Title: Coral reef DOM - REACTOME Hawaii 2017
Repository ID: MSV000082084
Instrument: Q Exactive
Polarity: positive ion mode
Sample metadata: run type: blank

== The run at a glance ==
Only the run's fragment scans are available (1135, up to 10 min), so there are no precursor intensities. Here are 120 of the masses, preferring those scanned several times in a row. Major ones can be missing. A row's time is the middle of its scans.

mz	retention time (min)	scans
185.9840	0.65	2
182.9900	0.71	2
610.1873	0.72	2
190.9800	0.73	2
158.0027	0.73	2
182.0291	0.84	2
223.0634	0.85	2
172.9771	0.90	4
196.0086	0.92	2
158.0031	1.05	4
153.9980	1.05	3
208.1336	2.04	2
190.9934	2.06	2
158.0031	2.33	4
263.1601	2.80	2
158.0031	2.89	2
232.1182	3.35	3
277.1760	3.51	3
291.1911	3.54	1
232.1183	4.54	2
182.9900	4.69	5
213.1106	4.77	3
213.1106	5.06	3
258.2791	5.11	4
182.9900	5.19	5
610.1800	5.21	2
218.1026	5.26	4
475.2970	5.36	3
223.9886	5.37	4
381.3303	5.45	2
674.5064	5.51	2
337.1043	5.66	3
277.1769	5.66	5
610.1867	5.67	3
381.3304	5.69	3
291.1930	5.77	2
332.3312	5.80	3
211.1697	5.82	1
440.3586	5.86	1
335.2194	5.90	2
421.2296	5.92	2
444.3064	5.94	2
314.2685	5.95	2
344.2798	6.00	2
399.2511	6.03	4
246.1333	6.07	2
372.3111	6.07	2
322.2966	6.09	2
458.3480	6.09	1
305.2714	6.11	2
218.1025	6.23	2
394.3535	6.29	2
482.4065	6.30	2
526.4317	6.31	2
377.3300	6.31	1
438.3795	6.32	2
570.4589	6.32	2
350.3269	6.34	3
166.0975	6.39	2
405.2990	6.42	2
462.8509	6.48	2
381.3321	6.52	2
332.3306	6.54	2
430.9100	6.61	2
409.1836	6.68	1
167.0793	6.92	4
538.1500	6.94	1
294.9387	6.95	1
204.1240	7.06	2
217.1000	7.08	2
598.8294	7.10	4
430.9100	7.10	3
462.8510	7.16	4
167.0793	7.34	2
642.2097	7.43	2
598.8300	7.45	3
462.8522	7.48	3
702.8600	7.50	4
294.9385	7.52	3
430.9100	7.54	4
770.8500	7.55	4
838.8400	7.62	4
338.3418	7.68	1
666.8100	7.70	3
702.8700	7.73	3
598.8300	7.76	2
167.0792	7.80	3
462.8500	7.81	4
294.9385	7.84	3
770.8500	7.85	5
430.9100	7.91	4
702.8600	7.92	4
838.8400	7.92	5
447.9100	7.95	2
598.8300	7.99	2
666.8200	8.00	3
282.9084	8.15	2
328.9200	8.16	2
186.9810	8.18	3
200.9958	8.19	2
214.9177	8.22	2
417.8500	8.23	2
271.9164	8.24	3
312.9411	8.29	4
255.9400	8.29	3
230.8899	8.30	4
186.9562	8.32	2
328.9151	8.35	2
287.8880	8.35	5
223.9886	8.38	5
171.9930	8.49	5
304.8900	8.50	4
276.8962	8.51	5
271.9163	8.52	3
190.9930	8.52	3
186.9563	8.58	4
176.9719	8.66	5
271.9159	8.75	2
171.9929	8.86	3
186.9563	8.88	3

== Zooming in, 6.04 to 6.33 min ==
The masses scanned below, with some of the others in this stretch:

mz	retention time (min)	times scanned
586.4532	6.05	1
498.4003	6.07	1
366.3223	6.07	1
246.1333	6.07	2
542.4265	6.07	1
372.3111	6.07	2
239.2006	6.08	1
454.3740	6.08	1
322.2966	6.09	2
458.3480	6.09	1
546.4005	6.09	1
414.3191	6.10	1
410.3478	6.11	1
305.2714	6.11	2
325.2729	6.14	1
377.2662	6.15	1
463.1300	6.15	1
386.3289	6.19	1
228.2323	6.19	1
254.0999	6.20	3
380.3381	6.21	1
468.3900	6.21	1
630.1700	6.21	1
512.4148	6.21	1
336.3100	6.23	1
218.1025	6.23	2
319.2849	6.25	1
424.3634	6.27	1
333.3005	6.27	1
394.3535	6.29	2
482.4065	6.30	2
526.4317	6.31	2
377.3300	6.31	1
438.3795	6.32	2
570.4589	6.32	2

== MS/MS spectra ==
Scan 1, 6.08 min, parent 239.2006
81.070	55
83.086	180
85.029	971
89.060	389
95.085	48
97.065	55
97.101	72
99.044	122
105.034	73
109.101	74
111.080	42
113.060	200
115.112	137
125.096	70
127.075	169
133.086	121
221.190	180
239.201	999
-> The ion is C15H27O2+. Estimated probability 1.00.
Fragment ions: 239.201 C15H27O2+ precursor; 221.190 C15H25O+ loss of H2O; 127.075 C7H11O2+ loss of C8H16; 125.096 C8H13O+ loss of C7H14O; 115.112 C7H15O+ loss of C8H12O; 113.060 C6H9O2+ loss of C9H18; 111.080 C7H11O+ loss of C8H16O; 109.101 C8H13+ loss of C7H14O2; 99.044 C5H7O2+ loss of C10H20; 97.101 C7H13+ loss of C8H14O2; 97.065 C6H9O+ loss of C9H18O; 95.085 C7H11+ loss of C8H16O2; 85.029 C4H5O2+ loss of C11H22; 83.086 C6H11+ loss of C9H16O2; 81.070 C6H9+ loss of C9H18O2

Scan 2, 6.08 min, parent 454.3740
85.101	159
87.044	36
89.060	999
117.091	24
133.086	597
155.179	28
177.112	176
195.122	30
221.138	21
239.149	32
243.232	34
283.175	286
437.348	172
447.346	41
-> Tentatively CCCCCCCCCCCOCCOCCOCCOCCOCCOCCO or a related isomer (C23H48O7, [M+NH4]+). Estimated probability 0.66.
Fragment ions: 437.348 C23H49O7+ loss of NH3; 283.175 C12H27O7+ loss of C11H25N; 177.112 C8H17O4+; 133.086 C6H13O3+; 89.060 C4H9O2+; 85.101 C6H13+

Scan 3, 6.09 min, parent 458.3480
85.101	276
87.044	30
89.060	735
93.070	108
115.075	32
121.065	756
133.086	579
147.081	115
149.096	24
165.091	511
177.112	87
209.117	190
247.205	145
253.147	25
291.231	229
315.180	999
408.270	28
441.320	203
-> Ion C25H48NO6+, likely [M+NH4]+ of C25H44O6; structure open. Estimated probability 1.00.
Fragment ions: 441.320 C25H45O6+ loss of NH3; 315.180 C16H27O6+ loss of C9H21N; 247.205 C17H27O+; 209.117 C12H17O3+; 165.091 C10H13O2+; 147.081 C10H11O+; 121.065 C8H9O+; 93.070 C7H9+; 85.101 C6H13+
Ranked candidates for C25H44O6 [M+NH4]+: 28% CCCCCCC(C)(C)c1ccc(OCCOCCOCCOCCOCCO)cc1; 14% CCCCCCCCCc1ccc(OCCOCCOCCOCCOCCO)cc1; 58% something else

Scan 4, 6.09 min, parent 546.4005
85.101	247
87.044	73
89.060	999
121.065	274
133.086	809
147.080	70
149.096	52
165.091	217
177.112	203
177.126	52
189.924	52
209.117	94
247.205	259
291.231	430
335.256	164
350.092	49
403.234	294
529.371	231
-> Tentatively CCCCCCCCCc1ccc(OCCOCCOCCOCCOCCOCCOCCO)cc1 or a related isomer (C29H52O8, [M+NH4]+). Estimated probability 0.52.
Fragment ions: 529.371 C29H53O8+ loss of NH3; 403.234 C20H35O8+ loss of C9H21N; 291.231 C19H31O2+; 247.205 C17H27O+; 209.117 C12H17O3+; 165.091 C10H13O2+; 149.096 C10H13O+; 147.080 C10H11O+; 121.065 C8H9O+; 87.044 C4H7O2+; 85.101 C6H13+
Ranked candidates for C29H52O8 [M+NH4]+: 22% CCCCCCCCCc1ccc(OCCOCCOCCOCCOCCOCCOCCO)cc1; 18% CCCCCCC(C)(C)c1ccc(OCCOCCOCCOCCOCCOCCOCCO)cc1; 60% something else

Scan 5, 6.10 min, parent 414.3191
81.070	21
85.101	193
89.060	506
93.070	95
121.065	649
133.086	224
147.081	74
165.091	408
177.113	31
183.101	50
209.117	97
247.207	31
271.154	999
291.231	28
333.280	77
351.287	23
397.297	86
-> Ion C23H44NO5+, likely [M+NH4]+ of C23H40O5; structure open. Estimated probability 1.00.
Fragment ions: 397.297 C23H41O5+ loss of NH3; 333.280 C22H37O2+; 271.154 C14H23O5+ loss of C9H21N; 209.117 C12H17O3+; 183.101 C10H15O3+; 165.091 C10H13O2+; 147.081 C10H11O+; 121.065 C8H9O+; 93.070 C7H9+; 85.101 C6H13+

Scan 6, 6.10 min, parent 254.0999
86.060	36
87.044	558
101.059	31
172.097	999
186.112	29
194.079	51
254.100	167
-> Tentatively 2-[acetyl(2-acetyloxyethyl)amino]ethyl acetate, CC(=O)OCCN(CCOC(C)=O)C(C)=O (C10H17NO5, [M+Na]+). Estimated probability 0.65.
Fragment ions: 254.100 C10H17NNaO5+ precursor; 194.079 C8H13NNaO3+ loss of C2H4O2; 172.097 C8H14NO3+ loss of C2H3NaO2; 87.044 C4H7O2+ loss of C6H10NNaO3
Ranked candidates for C10H17NO5 [M+Na]+: 65% 2-[acetyl(2-acetyloxyethyl)amino]ethyl acetate, CC(=O)OCCN(CCOC(C)=O)C(C)=O; 35% something else

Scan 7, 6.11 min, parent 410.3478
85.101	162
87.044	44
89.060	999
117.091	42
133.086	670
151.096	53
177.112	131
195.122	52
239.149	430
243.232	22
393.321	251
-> Tentatively 2-[2-[2-[2-(2-undecoxyethoxy)ethoxy]ethoxy]ethoxy]ethanol, CCCCCCCCCCCOCCOCCOCCOCCOCCO or a related isomer (C21H44O6, [M+NH4]+). Estimated probability 0.66. Class: Organooxygen compounds.
Fragment ions: 393.321 C21H45O6+ loss of NH3; 239.149 C10H23O6+ loss of C11H25N; 195.122 C8H19O5+; 151.096 C6H15O4+; 117.091 C6H13O2+; 87.044 C4H7O2+; 85.101 C6H13+

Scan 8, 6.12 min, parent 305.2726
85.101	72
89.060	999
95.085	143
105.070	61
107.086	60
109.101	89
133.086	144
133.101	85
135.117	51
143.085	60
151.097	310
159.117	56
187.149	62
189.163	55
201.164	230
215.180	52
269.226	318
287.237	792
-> Unassigned.

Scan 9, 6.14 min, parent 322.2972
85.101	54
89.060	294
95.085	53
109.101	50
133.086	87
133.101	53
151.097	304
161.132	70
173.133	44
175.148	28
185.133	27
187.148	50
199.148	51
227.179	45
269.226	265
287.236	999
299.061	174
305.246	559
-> No annotation.

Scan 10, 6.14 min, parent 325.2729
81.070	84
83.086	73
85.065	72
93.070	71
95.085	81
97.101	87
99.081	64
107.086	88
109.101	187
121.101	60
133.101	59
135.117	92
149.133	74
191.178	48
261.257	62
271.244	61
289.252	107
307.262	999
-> The ion is C20H37O3+. Estimated probability 0.99.
Fragment ions: 307.262 C20H35O2+ loss of H2O; 289.252 C20H33O+ loss of 2 H2O; 261.257 C19H33+ loss of CH2O2 + H2O; 149.133 C11H17+ loss of C9H20O3; 135.117 C10H15+ loss of C10H22O3; 133.101 C10H13+; 121.101 C9H13+; 109.101 C8H13+; 107.086 C8H11+; 99.081 C6H11O+; 97.101 C7H13+; 95.085 C7H11+; 93.070 C7H9+; 85.065 C5H9O+; 83.086 C6H11+; 81.070 C6H9+

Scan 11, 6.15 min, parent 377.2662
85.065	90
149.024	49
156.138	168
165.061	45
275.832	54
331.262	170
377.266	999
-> Tentative composition C21H38NaO4+.

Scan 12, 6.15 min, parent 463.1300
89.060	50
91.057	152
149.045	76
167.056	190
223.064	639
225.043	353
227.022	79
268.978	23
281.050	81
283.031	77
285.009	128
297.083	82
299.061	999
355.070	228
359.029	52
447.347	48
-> Likely siloxane background ion. Estimated probability 0.92.

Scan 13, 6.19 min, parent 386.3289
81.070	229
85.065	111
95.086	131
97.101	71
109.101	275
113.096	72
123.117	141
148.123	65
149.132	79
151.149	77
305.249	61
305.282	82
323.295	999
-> Tentative composition C22H44NO4+. Estimated probability 0.63.
Fragment ions: 323.295 C21H39O2+ loss of CH5NO2; 305.249 C20H33O2+; 151.149 C11H19+; 149.132 C11H17+; 123.117 C9H15+; 113.096 C7H13O+; 109.101 C8H13+; 97.101 C7H13+; 95.086 C7H11+; 85.065 C5H9O+; 81.070 C6H9+

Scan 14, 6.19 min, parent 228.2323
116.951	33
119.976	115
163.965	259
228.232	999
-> Tentative composition C14H30NO+. The call may need more than this one scan.

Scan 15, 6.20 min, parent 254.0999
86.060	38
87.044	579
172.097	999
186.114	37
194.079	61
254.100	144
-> Tentatively 2-[acetyl(2-acetyloxyethyl)amino]ethyl acetate, CC(=O)OCCN(CCOC(C)=O)C(C)=O (C10H17NO5, [M+Na]+). Estimated probability 0.65.
Fragment ions: 254.100 C10H17NNaO5+ precursor; 194.079 C8H13NNaO3+ loss of C2H4O2; 172.097 C8H14NO3+ loss of C2H3NaO2; 87.044 C4H7O2+ loss of C6H10NNaO3
Ranked candidates for C10H17NO5 [M+Na]+: 65% 2-[acetyl(2-acetyloxyethyl)amino]ethyl acetate, CC(=O)OCCN(CCOC(C)=O)C(C)=O; 35% something else

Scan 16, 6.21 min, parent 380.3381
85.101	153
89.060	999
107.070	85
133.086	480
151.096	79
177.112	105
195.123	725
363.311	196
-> [M+NH4]+ of C20H42O5; probably 3,6,9,12-Tetraoxatetracosan-1-ol, CCCCCCCCCCCCOCCOCCOCCOCCO or a near isomer. Estimated probability 0.83.
Fragment ions: 363.311 C20H43O5+ loss of NH3; 195.123 C8H19O5+ loss of C12H27N; 151.096 C6H15O4+; 107.070 C4H11O3+; 85.101 C6H13+

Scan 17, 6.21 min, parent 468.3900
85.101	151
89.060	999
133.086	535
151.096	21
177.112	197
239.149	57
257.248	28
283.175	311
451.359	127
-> Ion C24H54NO7+, likely [M+NH4]+ of C24H50O7; structure open. Estimated probability 0.84.
Fragment ions: 283.175 C12H27O7+ loss of C12H27N; 239.149 C10H23O6+; 85.101 C6H13+
Ranked candidates for C24H50O7 [M+NH4]+: 38% Hexaethylene glycol monododecyl ether, CCCCCCCCCCCCOCCOCCOCCOCCOCCOCCO; 5% CCCCCCCCCCC(C)OCCOCCOCCOCCOCCOCCO (in silico); 57% something else

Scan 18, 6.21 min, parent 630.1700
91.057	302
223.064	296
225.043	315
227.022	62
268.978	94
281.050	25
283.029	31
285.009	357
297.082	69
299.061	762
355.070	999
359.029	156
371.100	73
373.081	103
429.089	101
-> Likely siloxane background ion. Estimated probability 0.95.

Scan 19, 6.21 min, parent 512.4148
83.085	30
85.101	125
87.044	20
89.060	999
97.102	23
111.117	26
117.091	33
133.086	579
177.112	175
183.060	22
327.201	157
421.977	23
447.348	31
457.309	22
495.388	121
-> Tentatively Dodecylheptaglycol, CCCCCCCCCCCCOCCOCCOCCOCCOCCOCCOCCO or a related isomer (C26H54O8, [M+NH4]+). Estimated probability 0.70. Class: Organooxygen compounds.
Fragment ions: 495.388 C26H55O8+ loss of NH3; 327.201 C14H31O8+ loss of C12H27N; 177.112 C8H17O4+; 133.086 C6H13O3+; 89.060 C4H9O2+; 85.101 C6H13+

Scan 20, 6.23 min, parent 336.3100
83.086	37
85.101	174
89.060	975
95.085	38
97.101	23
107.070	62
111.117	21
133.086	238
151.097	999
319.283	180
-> [M+NH4]+ of C18H38O4; probably Triethylene Glycol Monododecyl Ether, CCCCCCCCCCCCOCCOCCOCCO or a near isomer. Estimated probability 0.72.
Fragment ions: 319.283 C18H39O4+ loss of NH3; 151.097 C6H15O4+ loss of C12H27N; 107.070 C4H11O3+; 85.101 C6H13+

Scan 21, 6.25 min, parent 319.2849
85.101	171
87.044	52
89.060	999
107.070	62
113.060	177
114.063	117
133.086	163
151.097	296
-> [M+H]+ of C18H38O4; probably Triethylene Glycol Monododecyl Ether, CCCCCCCCCCCCOCCOCCOCCO or a near isomer. Estimated probability 0.78.
Fragment ions: 151.097 C6H15O4+ loss of C12H24; 113.060 C6H9O2+; 107.070 C4H11O3+; 87.044 C4H7O2+; 85.101 C6H13+

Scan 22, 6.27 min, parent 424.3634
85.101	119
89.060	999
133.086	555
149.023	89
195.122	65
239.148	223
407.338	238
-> [M+NH4]+ of C22H46O6; probably Laureth-5, CCCCCCCCCCCCOCCOCCOCCOCCOCCO or a near isomer. Estimated probability 0.80.
Fragment ions: 407.338 C22H47O6+ loss of NH3; 239.148 C10H23O6+ loss of C12H27N; 195.122 C8H19O5+; 85.101 C6H13+

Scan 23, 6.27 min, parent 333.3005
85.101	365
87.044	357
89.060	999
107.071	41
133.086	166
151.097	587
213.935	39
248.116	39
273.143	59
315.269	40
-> Tentatively 2-[2-(2-tridecoxyethoxy)ethoxy]ethanol, CCCCCCCCCCCCCOCCOCCOCCO or a related isomer (C19H40O4, [M+H]+). Estimated probability 0.60.
Fragment ions: 151.097 C6H15O4+ loss of C13H26; 107.071 C4H11O3+; 87.044 C4H7O2+; 85.101 C6H13+

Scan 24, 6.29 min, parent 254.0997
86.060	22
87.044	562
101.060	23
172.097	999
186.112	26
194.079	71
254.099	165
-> Tentatively 2-[acetyl(2-acetyloxyethyl)amino]ethyl acetate, CC(=O)OCCN(CCOC(C)=O)C(C)=O (C10H17NO5, [M+Na]+). Estimated probability 0.65. Class: Carboxylic acids and derivatives.
Fragment ions: 254.099 C10H17NNaO5+ precursor; 194.079 C8H13NNaO3+ loss of C2H4O2; 172.097 C8H14NO3+ loss of C2H3NaO2; 87.044 C4H7O2+ loss of C6H10NNaO3
Ranked candidates for C10H17NO5 [M+Na]+: 65% 2-[acetyl(2-acetyloxyethyl)amino]ethyl acetate, CC(=O)OCCN(CCOC(C)=O)C(C)=O; 35% something else

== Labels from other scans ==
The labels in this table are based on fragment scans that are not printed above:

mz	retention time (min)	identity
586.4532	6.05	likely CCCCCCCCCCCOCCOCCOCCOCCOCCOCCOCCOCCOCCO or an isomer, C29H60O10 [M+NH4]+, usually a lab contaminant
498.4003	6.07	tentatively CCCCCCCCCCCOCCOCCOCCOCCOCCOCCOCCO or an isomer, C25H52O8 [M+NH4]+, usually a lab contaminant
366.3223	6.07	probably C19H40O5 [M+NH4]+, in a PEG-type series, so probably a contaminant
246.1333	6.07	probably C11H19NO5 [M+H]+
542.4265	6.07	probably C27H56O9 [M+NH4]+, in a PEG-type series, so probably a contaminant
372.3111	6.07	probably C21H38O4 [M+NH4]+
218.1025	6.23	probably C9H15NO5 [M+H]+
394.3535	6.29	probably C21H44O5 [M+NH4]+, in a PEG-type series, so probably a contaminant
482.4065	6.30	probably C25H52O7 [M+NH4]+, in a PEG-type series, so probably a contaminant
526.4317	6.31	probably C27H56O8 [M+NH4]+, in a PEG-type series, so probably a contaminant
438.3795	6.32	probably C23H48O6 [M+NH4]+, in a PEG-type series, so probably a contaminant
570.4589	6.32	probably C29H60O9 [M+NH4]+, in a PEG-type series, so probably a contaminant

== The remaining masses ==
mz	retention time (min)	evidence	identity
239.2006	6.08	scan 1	C15H27O2+
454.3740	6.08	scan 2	tentatively CCCCCCCCCCCOCCOCCOCCOCCOCCOCCO or an isomer, C23H48O7 [M+NH4]+, usually a lab contaminant
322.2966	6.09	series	probably an ethoxylated polymer, in a series with steps of C2H4O
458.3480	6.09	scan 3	probably C25H44O6 [M+NH4]+
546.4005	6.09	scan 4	tentatively CCCCCCCCCc1ccc(OCCOCCOCCOCCOCCOCCOCCO)cc1 or an isomer, C29H52O8 [M+NH4]+, usually a lab contaminant
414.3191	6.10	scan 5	probably C23H40O5 [M+NH4]+
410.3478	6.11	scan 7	tentatively 2-[2-[2-[2-(2-undecoxyethoxy)ethoxy]ethoxy]ethoxy]ethanol or an isomer, C21H44O6 [M+NH4]+, usually a lab contaminant
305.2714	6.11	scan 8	unassigned
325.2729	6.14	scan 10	C20H37O3+
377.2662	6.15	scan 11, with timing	probably [M+Na]+ of the molecule that gives 372.3111 (C21H38O4)
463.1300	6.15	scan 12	probably a siloxane background ion
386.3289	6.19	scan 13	tentatively C22H44NO4+
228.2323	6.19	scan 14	tentatively C14H30NO+
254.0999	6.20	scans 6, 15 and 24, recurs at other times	tentatively 2-[acetyl(2-acetyloxyethyl)amino]ethyl acetate, C10H17NO5 [M+Na]+, usually a lab contaminant (perhaps background, or a peak's tail)
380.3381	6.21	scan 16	likely 3,6,9,12-Tetraoxatetracosan-1-ol or an isomer, C20H42O5 [M+NH4]+, usually a lab contaminant
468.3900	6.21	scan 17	probably C24H50O7 [M+NH4]+
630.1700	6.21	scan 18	probably a siloxane background ion
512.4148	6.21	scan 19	tentatively Dodecylheptaglycol or an isomer, C26H54O8 [M+NH4]+, usually a lab contaminant
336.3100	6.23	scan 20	likely Triethylene Glycol Monododecyl Ether or an isomer, C18H38O4 [M+NH4]+, usually a lab contaminant
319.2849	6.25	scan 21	likely Triethylene Glycol Monododecyl Ether or an isomer, C18H38O4 [M+H]+, usually a lab contaminant
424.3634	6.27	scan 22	likely Laureth-5 or an isomer, C22H46O6 [M+NH4]+, usually a lab contaminant
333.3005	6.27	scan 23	tentatively 2-[2-(2-tridecoxyethoxy)ethoxy]ethanol or an isomer, C19H40O4 [M+H]+, usually a lab contaminant
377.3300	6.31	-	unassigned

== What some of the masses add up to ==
- At 6.07 min, 2 masses probably come from one molecule, C21H38O4: 372.3111 [M+NH4]+ and 377.2662 [M+Na]+.